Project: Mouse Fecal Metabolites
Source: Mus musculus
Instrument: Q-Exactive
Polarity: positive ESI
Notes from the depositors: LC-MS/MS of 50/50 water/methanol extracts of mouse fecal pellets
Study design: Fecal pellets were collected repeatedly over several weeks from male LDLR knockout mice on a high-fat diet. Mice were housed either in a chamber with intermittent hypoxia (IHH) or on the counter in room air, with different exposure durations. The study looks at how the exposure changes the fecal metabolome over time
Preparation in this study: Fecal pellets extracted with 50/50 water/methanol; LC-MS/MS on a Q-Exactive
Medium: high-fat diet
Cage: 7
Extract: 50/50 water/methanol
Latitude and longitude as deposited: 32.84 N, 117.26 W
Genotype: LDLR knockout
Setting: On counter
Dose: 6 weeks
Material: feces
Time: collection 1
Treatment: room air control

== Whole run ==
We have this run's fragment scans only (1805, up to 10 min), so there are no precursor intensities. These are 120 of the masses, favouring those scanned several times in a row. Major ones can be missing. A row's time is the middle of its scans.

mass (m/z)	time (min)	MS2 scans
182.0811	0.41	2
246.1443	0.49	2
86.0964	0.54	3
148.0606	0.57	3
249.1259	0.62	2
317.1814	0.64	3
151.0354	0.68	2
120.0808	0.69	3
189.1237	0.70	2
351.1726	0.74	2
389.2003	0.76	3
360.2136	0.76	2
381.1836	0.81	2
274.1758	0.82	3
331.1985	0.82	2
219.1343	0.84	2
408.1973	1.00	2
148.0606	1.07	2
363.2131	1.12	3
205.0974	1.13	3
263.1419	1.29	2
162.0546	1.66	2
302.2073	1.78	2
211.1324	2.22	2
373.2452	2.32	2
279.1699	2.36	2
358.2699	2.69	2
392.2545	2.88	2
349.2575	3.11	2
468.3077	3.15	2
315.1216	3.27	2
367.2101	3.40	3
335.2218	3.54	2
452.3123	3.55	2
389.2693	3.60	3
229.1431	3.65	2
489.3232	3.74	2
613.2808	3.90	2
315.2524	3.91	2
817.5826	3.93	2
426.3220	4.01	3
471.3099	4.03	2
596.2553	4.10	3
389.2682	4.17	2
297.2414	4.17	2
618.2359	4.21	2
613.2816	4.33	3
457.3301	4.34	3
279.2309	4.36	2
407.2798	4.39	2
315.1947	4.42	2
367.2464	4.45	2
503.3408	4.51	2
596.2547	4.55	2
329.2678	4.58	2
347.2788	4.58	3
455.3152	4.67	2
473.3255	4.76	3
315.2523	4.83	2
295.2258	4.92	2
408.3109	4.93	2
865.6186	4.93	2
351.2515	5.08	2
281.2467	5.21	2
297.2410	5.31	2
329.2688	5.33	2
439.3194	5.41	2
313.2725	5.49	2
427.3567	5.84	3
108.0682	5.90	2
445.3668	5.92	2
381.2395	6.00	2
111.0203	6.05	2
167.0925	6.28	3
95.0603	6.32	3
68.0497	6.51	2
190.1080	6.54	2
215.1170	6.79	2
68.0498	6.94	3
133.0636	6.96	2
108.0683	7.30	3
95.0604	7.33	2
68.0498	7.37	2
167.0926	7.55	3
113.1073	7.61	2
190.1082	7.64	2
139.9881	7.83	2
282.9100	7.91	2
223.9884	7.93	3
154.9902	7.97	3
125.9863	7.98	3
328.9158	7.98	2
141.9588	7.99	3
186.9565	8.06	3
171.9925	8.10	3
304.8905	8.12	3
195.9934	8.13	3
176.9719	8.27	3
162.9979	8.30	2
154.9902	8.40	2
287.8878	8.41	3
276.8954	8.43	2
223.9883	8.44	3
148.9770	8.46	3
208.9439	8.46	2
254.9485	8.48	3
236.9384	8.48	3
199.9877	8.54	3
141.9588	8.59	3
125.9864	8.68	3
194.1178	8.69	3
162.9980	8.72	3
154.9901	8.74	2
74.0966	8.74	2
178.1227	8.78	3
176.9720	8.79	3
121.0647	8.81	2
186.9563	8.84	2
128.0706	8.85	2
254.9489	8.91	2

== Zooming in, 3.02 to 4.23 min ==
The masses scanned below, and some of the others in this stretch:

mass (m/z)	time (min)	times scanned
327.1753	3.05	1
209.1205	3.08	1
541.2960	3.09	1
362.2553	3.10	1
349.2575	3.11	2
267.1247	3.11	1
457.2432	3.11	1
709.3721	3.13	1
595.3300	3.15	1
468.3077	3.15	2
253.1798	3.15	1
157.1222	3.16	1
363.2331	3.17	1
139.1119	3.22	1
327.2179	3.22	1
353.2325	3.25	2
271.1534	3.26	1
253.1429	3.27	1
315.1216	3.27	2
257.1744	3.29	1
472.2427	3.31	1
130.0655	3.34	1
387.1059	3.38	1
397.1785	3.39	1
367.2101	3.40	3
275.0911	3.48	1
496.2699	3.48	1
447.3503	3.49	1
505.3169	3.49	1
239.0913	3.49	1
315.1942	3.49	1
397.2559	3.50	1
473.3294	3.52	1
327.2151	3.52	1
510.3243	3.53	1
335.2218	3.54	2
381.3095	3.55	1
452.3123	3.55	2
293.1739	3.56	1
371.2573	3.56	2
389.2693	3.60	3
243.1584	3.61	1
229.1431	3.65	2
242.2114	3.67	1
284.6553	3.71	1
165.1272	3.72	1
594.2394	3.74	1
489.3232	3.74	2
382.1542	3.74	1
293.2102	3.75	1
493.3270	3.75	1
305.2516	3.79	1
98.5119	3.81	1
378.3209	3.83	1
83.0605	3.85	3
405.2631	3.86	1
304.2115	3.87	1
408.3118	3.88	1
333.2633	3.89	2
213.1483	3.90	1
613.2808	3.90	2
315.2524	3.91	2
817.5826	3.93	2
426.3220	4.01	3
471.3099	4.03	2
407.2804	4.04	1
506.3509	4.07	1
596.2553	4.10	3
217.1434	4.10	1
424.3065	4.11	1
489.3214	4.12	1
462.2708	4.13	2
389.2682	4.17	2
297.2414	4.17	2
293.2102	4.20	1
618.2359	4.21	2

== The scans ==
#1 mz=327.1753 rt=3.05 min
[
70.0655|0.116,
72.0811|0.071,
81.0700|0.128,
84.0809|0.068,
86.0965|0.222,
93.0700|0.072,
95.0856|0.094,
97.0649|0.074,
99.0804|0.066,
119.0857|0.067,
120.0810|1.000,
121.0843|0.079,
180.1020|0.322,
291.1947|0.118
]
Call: Small ions: 120.0810 C8H10N+, 119.0857 C9H11+, 95.0856 C7H11+, 93.0700 C7H9+, 86.0965 C5H12N+, 84.0809 C5H10N+, 81.0700 C6H9+, 72.0811 C4H10N+, 70.0655 C4H8N+. Commonly read as 120.0810 (phenylalanine immonium), 86.0965 (leucine or isoleucine immonium), though other structures fit.

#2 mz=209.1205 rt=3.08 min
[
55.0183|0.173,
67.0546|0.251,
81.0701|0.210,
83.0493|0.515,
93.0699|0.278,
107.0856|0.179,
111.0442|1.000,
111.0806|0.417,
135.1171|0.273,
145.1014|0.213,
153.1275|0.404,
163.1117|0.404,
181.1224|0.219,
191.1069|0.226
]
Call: Ranked ion formulas (unconfirmed): C9H21O3S+ 0.16.

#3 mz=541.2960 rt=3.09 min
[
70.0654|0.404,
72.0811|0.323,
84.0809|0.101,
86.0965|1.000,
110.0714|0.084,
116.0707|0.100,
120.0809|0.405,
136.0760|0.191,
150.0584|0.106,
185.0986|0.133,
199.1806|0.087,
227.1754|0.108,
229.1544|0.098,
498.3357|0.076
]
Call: Small ions: 120.0809 C8H10N+, 116.0707 C5H10NO2+, 86.0965 C5H12N+, 84.0809 C5H10N+, 72.0811 C4H10N+, 70.0654 C4H8N+. Commonly read as 120.0809 (phenylalanine immonium), 86.0965 (leucine or isoleucine immonium), 70.0654 (proline immonium), though other structures fit.

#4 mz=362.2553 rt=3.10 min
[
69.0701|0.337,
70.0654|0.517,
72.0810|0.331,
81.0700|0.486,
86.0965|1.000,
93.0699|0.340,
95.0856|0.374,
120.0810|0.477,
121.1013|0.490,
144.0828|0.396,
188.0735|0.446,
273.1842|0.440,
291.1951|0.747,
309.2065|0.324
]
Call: Ion formula probably C18H36NO6+. Estimated probability 0.90.
Peaks:
69.0701 C5H9+
81.0700 C6H9+
93.0699 C7H9+
95.0856 C7H11+
121.1013 C9H13+
273.1842 C18H25O2+
291.1951 C18H27O3+
309.2065 C18H29O4+

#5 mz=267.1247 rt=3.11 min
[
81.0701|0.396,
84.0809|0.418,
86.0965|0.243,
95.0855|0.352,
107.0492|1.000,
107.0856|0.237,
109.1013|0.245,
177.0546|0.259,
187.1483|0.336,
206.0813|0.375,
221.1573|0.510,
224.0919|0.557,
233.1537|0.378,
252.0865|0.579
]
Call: Small ions: 109.1013 C8H13+, 107.0856 C8H11+, 95.0855 C7H11+, 86.0965 C5H12N+, 84.0809 C5H10N+, 81.0701 C6H9+. Commonly read as 86.0965 (leucine or isoleucine immonium), 84.0809 (lysine or pipecolate immonium), though other structures fit.

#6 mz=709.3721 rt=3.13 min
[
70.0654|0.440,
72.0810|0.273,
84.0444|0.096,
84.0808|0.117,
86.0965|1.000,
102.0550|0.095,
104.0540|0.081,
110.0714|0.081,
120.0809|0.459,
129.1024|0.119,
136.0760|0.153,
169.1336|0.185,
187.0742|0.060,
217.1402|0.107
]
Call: Small ions: 120.0809 C8H10N+, 102.0550 C4H8NO2+, 86.0965 C5H12N+, 84.0808 C5H10N+, 84.0444 C4H6NO+, 72.0810 C4H10N+, 70.0654 C4H8N+. Commonly read as 120.0809 (phenylalanine immonium), 86.0965 (leucine or isoleucine immonium), 70.0654 (proline immonium), though other structures fit.

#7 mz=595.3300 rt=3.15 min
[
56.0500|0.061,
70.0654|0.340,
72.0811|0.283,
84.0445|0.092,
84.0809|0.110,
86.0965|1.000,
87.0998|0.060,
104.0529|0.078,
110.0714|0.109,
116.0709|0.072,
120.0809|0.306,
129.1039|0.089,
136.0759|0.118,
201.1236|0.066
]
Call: Small ions: 120.0809 C8H10N+, 116.0709 C5H10NO2+, 86.0965 C5H12N+, 84.0809 C5H10N+, 84.0445 C4H6NO+, 72.0811 C4H10N+, 70.0654 C4H8N+, 56.0500 C3H6N+. Commonly read as 120.0809 (phenylalanine immonium), 86.0965 (leucine or isoleucine immonium), 70.0654 (proline immonium), though other structures fit.

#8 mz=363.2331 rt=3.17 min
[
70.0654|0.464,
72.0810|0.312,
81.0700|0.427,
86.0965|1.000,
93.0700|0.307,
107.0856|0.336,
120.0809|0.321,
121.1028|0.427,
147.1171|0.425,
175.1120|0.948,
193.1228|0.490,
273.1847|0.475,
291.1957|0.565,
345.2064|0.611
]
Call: Small ions: 147.1171 C11H15+, 120.0809 C8H10N+, 107.0856 C8H11+, 93.0700 C7H9+, 86.0965 C5H12N+, 81.0700 C6H9+, 72.0810 C4H10N+, 70.0654 C4H8N+. Commonly read as 120.0809 (phenylalanine immonium), 86.0965 (leucine or isoleucine immonium), 70.0654 (proline immonium), though other structures fit.

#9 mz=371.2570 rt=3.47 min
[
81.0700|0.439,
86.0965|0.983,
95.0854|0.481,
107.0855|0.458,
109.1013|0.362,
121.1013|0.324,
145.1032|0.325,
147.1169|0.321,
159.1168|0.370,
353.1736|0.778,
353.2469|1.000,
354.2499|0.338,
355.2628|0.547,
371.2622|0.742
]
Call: Neutral losses: H2O to 353.2469. Small ions: 159.1168 C12H15+, 147.1169 C11H15+, 121.1013 C9H13+, 109.1013 C8H13+, 107.0855 C8H11+, 95.0854 C7H11+, 86.0965 C5H12N+, 81.0700 C6H9+. Commonly read as 86.0965 (leucine or isoleucine immonium), though other structures fit.

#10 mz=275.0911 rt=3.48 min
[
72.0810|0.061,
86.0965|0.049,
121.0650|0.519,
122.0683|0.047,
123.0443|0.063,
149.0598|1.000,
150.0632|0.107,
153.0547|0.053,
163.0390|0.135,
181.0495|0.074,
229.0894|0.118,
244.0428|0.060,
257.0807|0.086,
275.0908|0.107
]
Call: Ion C15H15O5+, likely [M+H]+ of C15H14O5; structure open. Estimated probability 0.97. Likely class: Stilbenes.
Possible structures for C15H14O5 [M+H]+ (probability):
27% 6'-Hydroxy-O-desmethylangolensin, CC(C(=O)c1c(O)cc(O)cc1O)c1ccc(O)cc1
17% 3'-Hydroxy-O-desmethylangolensin, CC(C(=O)c1ccc(O)c(O)c1O)c1ccc(O)cc1
14% 5'-Hydroxy-O-desmethylangolensin, CC(C(=O)c1cc(O)c(O)cc1O)c1ccc(O)cc1
4% 2,5-dihydroxy-4-[1-(4-hydroxyphenyl)ethyl]benzoic acid, CC(c1ccc(O)cc1)c1cc(O)c(C(=O)O)cc1O
38% other
Peaks:
121.0650 C8H9O+
123.0443 C7H7O2+
149.0598 C9H9O2+
153.0547 C8H9O3+
163.0390 C9H7O3+
181.0495 C9H9O4+
257.0807 C15H13O4+
275.0908 C15H15O5+ (precursor)

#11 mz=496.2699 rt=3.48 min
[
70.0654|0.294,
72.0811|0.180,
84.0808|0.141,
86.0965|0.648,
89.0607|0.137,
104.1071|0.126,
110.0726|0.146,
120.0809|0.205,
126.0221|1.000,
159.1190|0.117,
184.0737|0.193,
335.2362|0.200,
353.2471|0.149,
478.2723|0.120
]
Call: Ion formula C26H42NO6S+; adduct and structure open. Estimated probability 0.94. Likely class: Steroids and steroid derivatives. This scan alone may not settle the call.
Possible structures (probability):
8% CC(CCC(=O)NCCS(=O)(=O)O)C1CCC2C3CCC4CC(=O)CCC4(C)C3=CC(O)C12C as [M+H]+ (in silico)
7% CC(CCC(=O)NCCS(=O)(=O)O)C1CCC2C3C(O)CC4CC(=O)CCC4(C)C3CC(O)C12C as [M+H-H2O]+
85% other
Peaks:
70.0654 C4H8N+
72.0811 C4H10N+
84.0808 C5H10N+
86.0965 C5H12N+
104.1071 C5H14NO+
120.0809 C8H10N+
126.0221 C2H8NO3S+
159.1190 C9H19S+
335.2362 C24H31O+
353.2471 C24H33O2+

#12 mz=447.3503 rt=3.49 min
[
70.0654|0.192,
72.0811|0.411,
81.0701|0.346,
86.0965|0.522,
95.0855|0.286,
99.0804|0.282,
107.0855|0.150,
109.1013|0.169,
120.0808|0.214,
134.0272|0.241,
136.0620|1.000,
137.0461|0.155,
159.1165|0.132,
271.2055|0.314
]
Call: Small ions: 159.1165 C12H15+, 120.0808 C8H10N+, 109.1013 C8H13+, 107.0855 C8H11+, 95.0855 C7H11+, 86.0965 C5H12N+, 81.0701 C6H9+, 72.0811 C4H10N+, 70.0654 C4H8N+. Commonly read as 120.0808 (phenylalanine immonium), 86.0965 (leucine or isoleucine immonium), 70.0654 (proline immonium), though other structures fit.

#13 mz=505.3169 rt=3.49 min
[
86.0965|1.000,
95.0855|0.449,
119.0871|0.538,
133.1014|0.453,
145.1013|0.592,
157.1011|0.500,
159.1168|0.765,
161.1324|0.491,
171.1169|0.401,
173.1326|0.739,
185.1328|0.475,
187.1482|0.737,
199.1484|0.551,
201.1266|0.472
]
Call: Ranked ion formulas (unconfirmed): C30H41N4O3+ 0.18. Small ions: 173.1326 C13H17+, 171.1169 C13H15+, 161.1324 C12H17+, 159.1168 C12H15+, 157.1011 C12H13+, 145.1013 C11H13+, 133.1014 C10H13+, 95.0855 C7H11+, 86.0965 C5H12N+. Commonly read as 86.0965 (leucine or isoleucine immonium), though other structures fit.

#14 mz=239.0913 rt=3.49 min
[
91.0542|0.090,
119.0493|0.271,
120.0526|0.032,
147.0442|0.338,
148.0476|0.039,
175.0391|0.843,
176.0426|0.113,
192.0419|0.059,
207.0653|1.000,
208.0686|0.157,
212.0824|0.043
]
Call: [M+H]+ of C12H14O5, probably Methyl sinapate, COC(=O)C=Cc1cc(OC)c(O)c(OC)c1. Estimated probability 0.75. Likely class: Cinnamic acids and derivatives.
Possible structures for C12H14O5 [M+H]+ (probability):
75% Methyl sinapate, COC(=O)C=Cc1cc(OC)c(O)c(OC)c1
7% methyl 5-hydroxy-4-methoxy-2-(1-methoxyethenyl)benzoate, C=C(OC)c1cc(OC)c(O)cc1C(=O)OC
18% other
Peaks:
91.0542 C7H7+ benzyl/tropylium
119.0493 C8H7O+
147.0442 C9H7O2+ coumaroyl acylium
175.0391 C10H7O3+
207.0653 C11H11O4+

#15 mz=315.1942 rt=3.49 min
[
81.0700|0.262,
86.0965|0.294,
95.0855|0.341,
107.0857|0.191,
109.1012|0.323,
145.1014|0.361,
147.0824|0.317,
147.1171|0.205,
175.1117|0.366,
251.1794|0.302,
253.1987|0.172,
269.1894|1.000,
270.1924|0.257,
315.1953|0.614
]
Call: Neutral losses: CH2O2 to 269.1894, CH2O2 + H2O to 251.1794. Small ions: 147.1171 C11H15+, 145.1014 C11H13+, 109.1012 C8H13+, 107.0857 C8H11+, 95.0855 C7H11+, 86.0965 C5H12N+, 81.0700 C6H9+. Commonly read as 86.0965 (leucine or isoleucine immonium), though other structures fit.

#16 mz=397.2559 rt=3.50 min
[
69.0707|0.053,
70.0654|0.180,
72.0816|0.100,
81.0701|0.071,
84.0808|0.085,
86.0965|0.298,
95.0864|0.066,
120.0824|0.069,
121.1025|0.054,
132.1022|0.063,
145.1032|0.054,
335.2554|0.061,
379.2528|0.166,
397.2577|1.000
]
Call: Small ions: 121.1025 C9H13+, 95.0864 C7H11+, 86.0965 C5H12N+, 84.0808 C5H10N+, 81.0701 C6H9+, 72.0816 C4H10N+, 70.0654 C4H8N+, 69.0707 C5H9+. Commonly read as 86.0965 (leucine or isoleucine immonium), 84.0808 (lysine or pipecolate immonium), 70.0654 (proline immonium), though other structures fit.

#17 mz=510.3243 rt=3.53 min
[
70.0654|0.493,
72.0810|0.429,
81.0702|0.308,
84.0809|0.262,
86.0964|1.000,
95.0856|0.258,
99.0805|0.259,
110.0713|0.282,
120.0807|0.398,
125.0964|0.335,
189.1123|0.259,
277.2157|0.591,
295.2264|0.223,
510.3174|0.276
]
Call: Ion formula probably C24H48NO10+. This scan alone may not settle the call. Estimated probability 0.84.
Peaks:
81.0702 C6H9+
95.0856 C7H11+
99.0805 C6H11O+
125.0964 C8H13O+
189.1123 C9H17O4+
277.2157 C18H29O2+

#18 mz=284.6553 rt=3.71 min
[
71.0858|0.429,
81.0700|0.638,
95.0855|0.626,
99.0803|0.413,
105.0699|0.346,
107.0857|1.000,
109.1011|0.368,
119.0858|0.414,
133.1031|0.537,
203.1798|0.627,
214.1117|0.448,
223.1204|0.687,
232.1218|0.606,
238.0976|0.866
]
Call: Small ions: 81.0700 C6H9+, 71.0858 C5H11+.

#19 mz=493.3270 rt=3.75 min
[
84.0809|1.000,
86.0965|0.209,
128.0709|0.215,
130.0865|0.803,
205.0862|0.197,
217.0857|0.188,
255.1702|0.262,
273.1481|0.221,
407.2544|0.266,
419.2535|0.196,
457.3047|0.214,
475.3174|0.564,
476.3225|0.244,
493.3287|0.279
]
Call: Ion C27H45N2O6+, likely [M+H]+ of C27H44N2O6; structure open. Estimated probability 0.76.
Peaks:
84.0809 C5H10N+
86.0965 C5H12N+
128.0709 C6H10NO2+
130.0865 C6H12NO2+
205.0862 C12H13O3+
217.0857 C13H13O3+
255.1702 C13H23N2O3+
273.1481 C17H21O3+
407.2544 C22H35N2O5+
419.2535 C23H35N2O5+
457.3047 C27H41N2O4+
475.3174 C27H43N2O5+
493.3287 C27H45N2O6+ (precursor)

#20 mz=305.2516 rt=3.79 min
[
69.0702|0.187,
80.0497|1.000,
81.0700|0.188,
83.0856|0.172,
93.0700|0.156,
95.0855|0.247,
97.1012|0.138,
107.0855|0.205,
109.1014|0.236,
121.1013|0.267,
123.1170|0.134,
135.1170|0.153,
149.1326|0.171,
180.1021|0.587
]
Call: Small ions: 97.1012 C7H13+, 95.0855 C7H11+, 93.0700 C7H9+, 83.0856 C6H11+, 81.0700 C6H9+, 80.0497 C5H6N+, 69.0702 C5H9+.

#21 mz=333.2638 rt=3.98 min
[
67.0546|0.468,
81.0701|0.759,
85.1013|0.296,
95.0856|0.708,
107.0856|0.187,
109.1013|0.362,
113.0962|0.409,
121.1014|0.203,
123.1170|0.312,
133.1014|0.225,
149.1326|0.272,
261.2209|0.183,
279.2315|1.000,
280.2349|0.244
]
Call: Ion C18H37O5+, likely [M+H]+ of C18H36O5; structure open. This scan alone may not settle the call. Estimated probability 0.75.
Peaks:
67.0546 C5H7+
81.0701 C6H9+
85.1013 C6H13+
95.0856 C7H11+
107.0856 C8H11+
109.1013 C8H13+
113.0962 C7H13O+
121.1014 C9H13+
123.1170 C9H15+
133.1014 C10H13+
149.1326 C11H17+
261.2209 C18H29O+
279.2315 C18H31O2+

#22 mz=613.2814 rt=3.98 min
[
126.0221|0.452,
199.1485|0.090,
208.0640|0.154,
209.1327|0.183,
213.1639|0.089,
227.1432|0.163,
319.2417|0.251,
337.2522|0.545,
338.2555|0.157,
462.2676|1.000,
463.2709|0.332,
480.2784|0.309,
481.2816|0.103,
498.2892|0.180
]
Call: Tentatively 3-Sulfocholyltaurine, CC(CCC(=O)NCCS(=O)(=O)O)C1CCC2C3C(O)CC4CC(OS(=O)(=O)O)CCC4(C)C3CC(O)C12C or a related isomer (C26H45NO10S2, [M+NH4]+). Estimated probability 0.52. Likely class: Steroids and steroid derivatives.
Possible structures for C26H45NO10S2 [M+NH4]+ (probability):
28% 3-Sulfocholyltaurine, CC(CCC(=O)NCCS(=O)(=O)O)C1CCC2C3C(O)CC4CC(OS(=O)(=O)O)CCC4(C)C3CC(O)C12C
14% CC(CCC(=O)NCCS(=O)(=O)O)C1CCC2C3C(OS(=O)(=O)O)CC4CC(O)CCC4(C)C3CC(O)C12C
3% CC(CCC(=O)NCCS(=O)(=O)O)C1CCC2C3C(O)CC4CC(O)CCC4(C)C3CC(OS(=O)(=O)O)C12C (in silico)
55% other
Peaks:
126.0221 C2H8NO3S+
199.1485 C15H19+
208.0640 C7H14NO4S+
213.1639 C16H21+
227.1432 C16H19O+
498.2892 C23H48NO6S2+

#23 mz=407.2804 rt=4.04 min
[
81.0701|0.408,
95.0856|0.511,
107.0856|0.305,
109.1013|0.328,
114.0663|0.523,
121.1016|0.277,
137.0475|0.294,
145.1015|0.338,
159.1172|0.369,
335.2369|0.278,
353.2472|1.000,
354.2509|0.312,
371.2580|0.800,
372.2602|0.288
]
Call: Neutral losses: 2 H2O to 371.2580, 3 H2O to 353.2472. Small ions: 159.1172 C12H15+, 145.1015 C11H13+, 121.1016 C9H13+, 109.1013 C8H13+, 107.0856 C8H11+, 95.0856 C7H11+, 81.0701 C6H9+.

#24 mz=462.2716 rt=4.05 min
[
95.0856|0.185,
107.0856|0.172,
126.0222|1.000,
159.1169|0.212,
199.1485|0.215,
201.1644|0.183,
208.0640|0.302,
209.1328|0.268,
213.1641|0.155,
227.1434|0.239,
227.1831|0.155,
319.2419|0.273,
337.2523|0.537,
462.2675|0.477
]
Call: Small ions: 159.1169 C12H15+, 107.0856 C8H11+, 95.0856 C7H11+.

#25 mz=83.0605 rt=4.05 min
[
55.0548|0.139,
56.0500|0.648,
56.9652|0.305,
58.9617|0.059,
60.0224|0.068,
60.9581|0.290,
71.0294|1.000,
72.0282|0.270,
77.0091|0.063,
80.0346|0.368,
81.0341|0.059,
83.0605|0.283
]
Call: Ion formula C4H7N2+; adduct and structure open. This scan alone may not settle the call. Much of the strong signal is not assigned to this ion.

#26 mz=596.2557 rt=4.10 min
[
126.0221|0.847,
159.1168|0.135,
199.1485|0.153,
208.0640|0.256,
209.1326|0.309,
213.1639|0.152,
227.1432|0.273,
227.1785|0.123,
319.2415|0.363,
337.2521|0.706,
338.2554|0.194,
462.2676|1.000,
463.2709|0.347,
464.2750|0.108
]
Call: Tentatively 3-Sulfocholyltaurine, CC(CCC(=O)NCCS(=O)(=O)O)C1CCC2C3C(O)CC4CC(OS(=O)(=O)O)CCC4(C)C3CC(O)C12C or a related isomer (C26H45NO10S2, [M+H]+). Estimated probability 0.52.
Possible structures for C26H45NO10S2 [M+H]+ (probability):
40% 3-Sulfocholyltaurine, CC(CCC(=O)NCCS(=O)(=O)O)C1CCC2C3C(O)CC4CC(OS(=O)(=O)O)CCC4(C)C3CC(O)C12C
13% CC(CCC(=O)NCCS(=O)(=O)O)C1CCC2C3C(OS(=O)(=O)O)CC4CC(O)CCC4(C)C3CC(O)C12C
6% CC(CCC(=O)NCCS(=O)(=O)O)C1CCC2C3C(OS(=O)(=O)O)C(O)C4CC(O)CCC4(C)C3CCC12C
41% other
Peaks:
126.0221 C2H8NO3S+
159.1168 C12H15+
199.1485 C15H19+
208.0640 C7H14NO4S+
209.1326 C16H17+
213.1639 C16H21+
227.1432 C16H19O+
227.1785 C17H23+
319.2415 C24H31+
337.2521 C24H33O+

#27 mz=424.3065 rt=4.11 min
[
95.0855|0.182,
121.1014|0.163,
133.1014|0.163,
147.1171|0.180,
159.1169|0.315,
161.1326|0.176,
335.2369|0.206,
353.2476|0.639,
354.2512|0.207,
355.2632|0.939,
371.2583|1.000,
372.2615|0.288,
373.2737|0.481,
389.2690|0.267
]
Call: Tentatively 3-alpha-7-beta-12-keto, CC(CCC(=O)O)C1CCC2C3C(O)CC4CC(O)CCC4(C)C3CC(=O)C12C or a related isomer (C24H38O5, [M+NH4]+). Estimated probability 0.64. Likely class: Steroids and steroid derivatives.
Possible structures for C24H38O5 [M+NH4]+ (probability):
42% 3-alpha-7-beta-12-keto, CC(CCC(=O)O)C1CCC2C3C(O)CC4CC(O)CCC4(C)C3CC(=O)C12C
11% 6alpha,7alpha-Dihydroxy-3-oxo-5beta-cholan-24-oic Acid, CC(CCC(=O)O)C1CCC2C3C(O)C(O)C4CC(=O)CCC4(C)C3CCC12C
5% 6beta,12alpha-Dihydroxy-3-oxo-5beta-cholan-24-oic Acid, CC(CCC(=O)O)C1CCC2C3CC(O)C4CC(=O)CCC4(C)C3CC(O)C12C
4% CC(CCC(=O)O)C1CCC2C3CCC4CC(O)CC(=O)C4(C)C3CC(O)C12C
3% CC(CCC(=O)O)C1CCC2C3OC(=O)CC4CC(O)CCC4(C)C3CCC12C
35% other
Peaks:
95.0855 C7H11+
121.1014 C9H13+
133.1014 C10H13+
147.1171 C11H15+
159.1169 C12H15+
161.1326 C12H17+
335.2369 C24H31O+
353.2476 C24H33O2+
371.2583 C24H35O3+
389.2690 C24H37O4+

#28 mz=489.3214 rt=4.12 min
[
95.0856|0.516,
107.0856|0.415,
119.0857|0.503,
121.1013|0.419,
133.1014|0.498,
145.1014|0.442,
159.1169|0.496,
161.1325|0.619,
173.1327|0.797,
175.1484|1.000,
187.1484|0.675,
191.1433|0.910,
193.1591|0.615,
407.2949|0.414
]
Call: Small ions: 173.1327 C13H17+, 161.1325 C12H17+, 159.1169 C12H15+, 145.1014 C11H13+, 133.1014 C10H13+, 121.1013 C9H13+, 119.0857 C9H11+, 107.0856 C8H11+, 95.0856 C7H11+.

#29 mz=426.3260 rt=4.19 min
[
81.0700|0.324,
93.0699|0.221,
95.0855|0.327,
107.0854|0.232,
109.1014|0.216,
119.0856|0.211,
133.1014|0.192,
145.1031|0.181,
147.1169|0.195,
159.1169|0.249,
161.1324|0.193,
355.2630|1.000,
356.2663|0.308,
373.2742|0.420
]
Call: Small ions: 161.1324 C12H17+, 159.1169 C12H15+, 147.1169 C11H15+, 133.1014 C10H13+, 119.0856 C9H11+, 109.1014 C8H13+, 107.0854 C8H11+, 95.0855 C7H11+, 93.0699 C7H9+, 81.0700 C6H9+.

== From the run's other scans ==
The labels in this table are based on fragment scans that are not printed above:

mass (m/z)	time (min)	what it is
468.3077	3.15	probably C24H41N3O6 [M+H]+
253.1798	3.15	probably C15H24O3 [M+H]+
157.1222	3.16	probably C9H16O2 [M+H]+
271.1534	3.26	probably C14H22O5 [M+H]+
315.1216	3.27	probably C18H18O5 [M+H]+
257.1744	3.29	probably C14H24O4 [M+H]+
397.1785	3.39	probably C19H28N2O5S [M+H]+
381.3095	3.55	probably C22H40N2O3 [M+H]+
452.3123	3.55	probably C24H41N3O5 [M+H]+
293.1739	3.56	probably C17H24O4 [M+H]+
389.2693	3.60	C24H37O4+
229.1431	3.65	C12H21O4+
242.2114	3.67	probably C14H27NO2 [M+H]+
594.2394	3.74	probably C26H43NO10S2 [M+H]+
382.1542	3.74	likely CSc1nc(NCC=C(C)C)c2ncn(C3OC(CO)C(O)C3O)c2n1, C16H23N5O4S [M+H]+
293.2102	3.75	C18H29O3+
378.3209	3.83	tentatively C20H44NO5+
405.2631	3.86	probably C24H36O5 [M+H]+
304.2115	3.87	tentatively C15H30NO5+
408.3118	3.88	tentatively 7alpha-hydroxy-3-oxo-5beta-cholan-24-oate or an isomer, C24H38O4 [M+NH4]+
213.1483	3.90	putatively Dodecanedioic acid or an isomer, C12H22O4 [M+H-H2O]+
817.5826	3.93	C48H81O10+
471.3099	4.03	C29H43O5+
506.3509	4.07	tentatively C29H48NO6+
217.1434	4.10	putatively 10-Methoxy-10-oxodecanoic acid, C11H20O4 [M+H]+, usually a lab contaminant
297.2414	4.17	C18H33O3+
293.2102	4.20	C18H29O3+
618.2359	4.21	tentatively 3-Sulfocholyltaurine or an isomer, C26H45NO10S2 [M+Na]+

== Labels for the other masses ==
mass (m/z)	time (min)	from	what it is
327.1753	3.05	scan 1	unknown
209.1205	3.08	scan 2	unknown
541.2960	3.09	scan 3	unknown
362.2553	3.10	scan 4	tentatively C18H36NO6+
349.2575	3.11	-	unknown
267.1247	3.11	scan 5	unknown
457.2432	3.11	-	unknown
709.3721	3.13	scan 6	unknown
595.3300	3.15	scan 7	unknown
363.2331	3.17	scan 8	unknown
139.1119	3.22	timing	probably [M+H-H2O]+ of the molecule that gives 157.1222 (C9H16O2)
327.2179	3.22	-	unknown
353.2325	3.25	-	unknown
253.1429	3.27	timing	probably [M+H-H2O]+ of the molecule that gives 271.1534 (C14H22O5)
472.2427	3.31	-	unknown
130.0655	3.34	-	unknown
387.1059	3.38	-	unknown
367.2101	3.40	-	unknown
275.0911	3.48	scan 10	probably C15H14O5 [M+H]+
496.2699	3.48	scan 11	probably C26H42NO6S+
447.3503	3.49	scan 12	unknown
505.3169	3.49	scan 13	unknown
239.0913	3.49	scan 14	likely Methyl sinapate, C12H14O5 [M+H]+
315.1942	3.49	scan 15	unknown
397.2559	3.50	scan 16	unknown
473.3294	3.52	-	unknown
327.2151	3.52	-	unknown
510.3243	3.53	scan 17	tentatively C24H48NO10+
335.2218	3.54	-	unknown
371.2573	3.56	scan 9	unknown
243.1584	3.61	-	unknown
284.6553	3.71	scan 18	unknown
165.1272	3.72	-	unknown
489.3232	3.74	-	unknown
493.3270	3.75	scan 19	probably C27H44N2O6 [M+H]+
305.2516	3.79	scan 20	unknown
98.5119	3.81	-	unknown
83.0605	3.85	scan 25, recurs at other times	probably C4H7N2+ (the spectrum may be mixed) (perhaps background, or a peak's tail)
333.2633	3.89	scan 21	probably C18H36O5 [M+H]+
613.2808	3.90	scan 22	tentatively 3-Sulfocholyltaurine or an isomer, C26H45NO10S2 [M+NH4]+
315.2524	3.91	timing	probably [M+H-H2O]+ of the molecule that gives 333.2633 (C18H36O5)
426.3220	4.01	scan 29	unknown
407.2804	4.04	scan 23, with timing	probably [M+H]+ of the molecule that gives 424.3065 (tentatively 3-alpha-7-beta-12-keto or an isomer)
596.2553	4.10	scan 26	tentatively 3-Sulfocholyltaurine or an isomer, C26H45NO10S2 [M+H]+
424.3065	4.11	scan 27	tentatively 3-alpha-7-beta-12-keto or an isomer, C24H38O5 [M+NH4]+
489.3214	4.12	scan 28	unknown
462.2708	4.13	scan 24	unknown
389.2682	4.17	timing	probably [M+H-H2O]+ of the molecule that gives 424.3065 (tentatively 3-alpha-7-beta-12-keto or an isomer)

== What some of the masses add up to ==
- At 3.16 min, 2 masses probably come from one molecule, C9H16O2: 157.1222 [M+H]+ and 139.1119 [M+H-H2O]+.
- At 3.26 min, 2 masses probably come from one molecule, C14H22O5: 271.1534 [M+H]+ and 253.1429 [M+H-H2O]+.
- At 3.89 min, 2 masses probably come from one molecule, C18H36O5: 333.2633 [M+H]+ and 315.2524 [M+H-H2O]+.
- At 4.11 min, 3 masses probably come from one molecule, tentatively 3-alpha-7-beta-12-keto or an isomer (C24H38O5): 424.3065 [M+NH4]+, 407.2804 [M+H]+ and 389.2682 [M+H-H2O]+.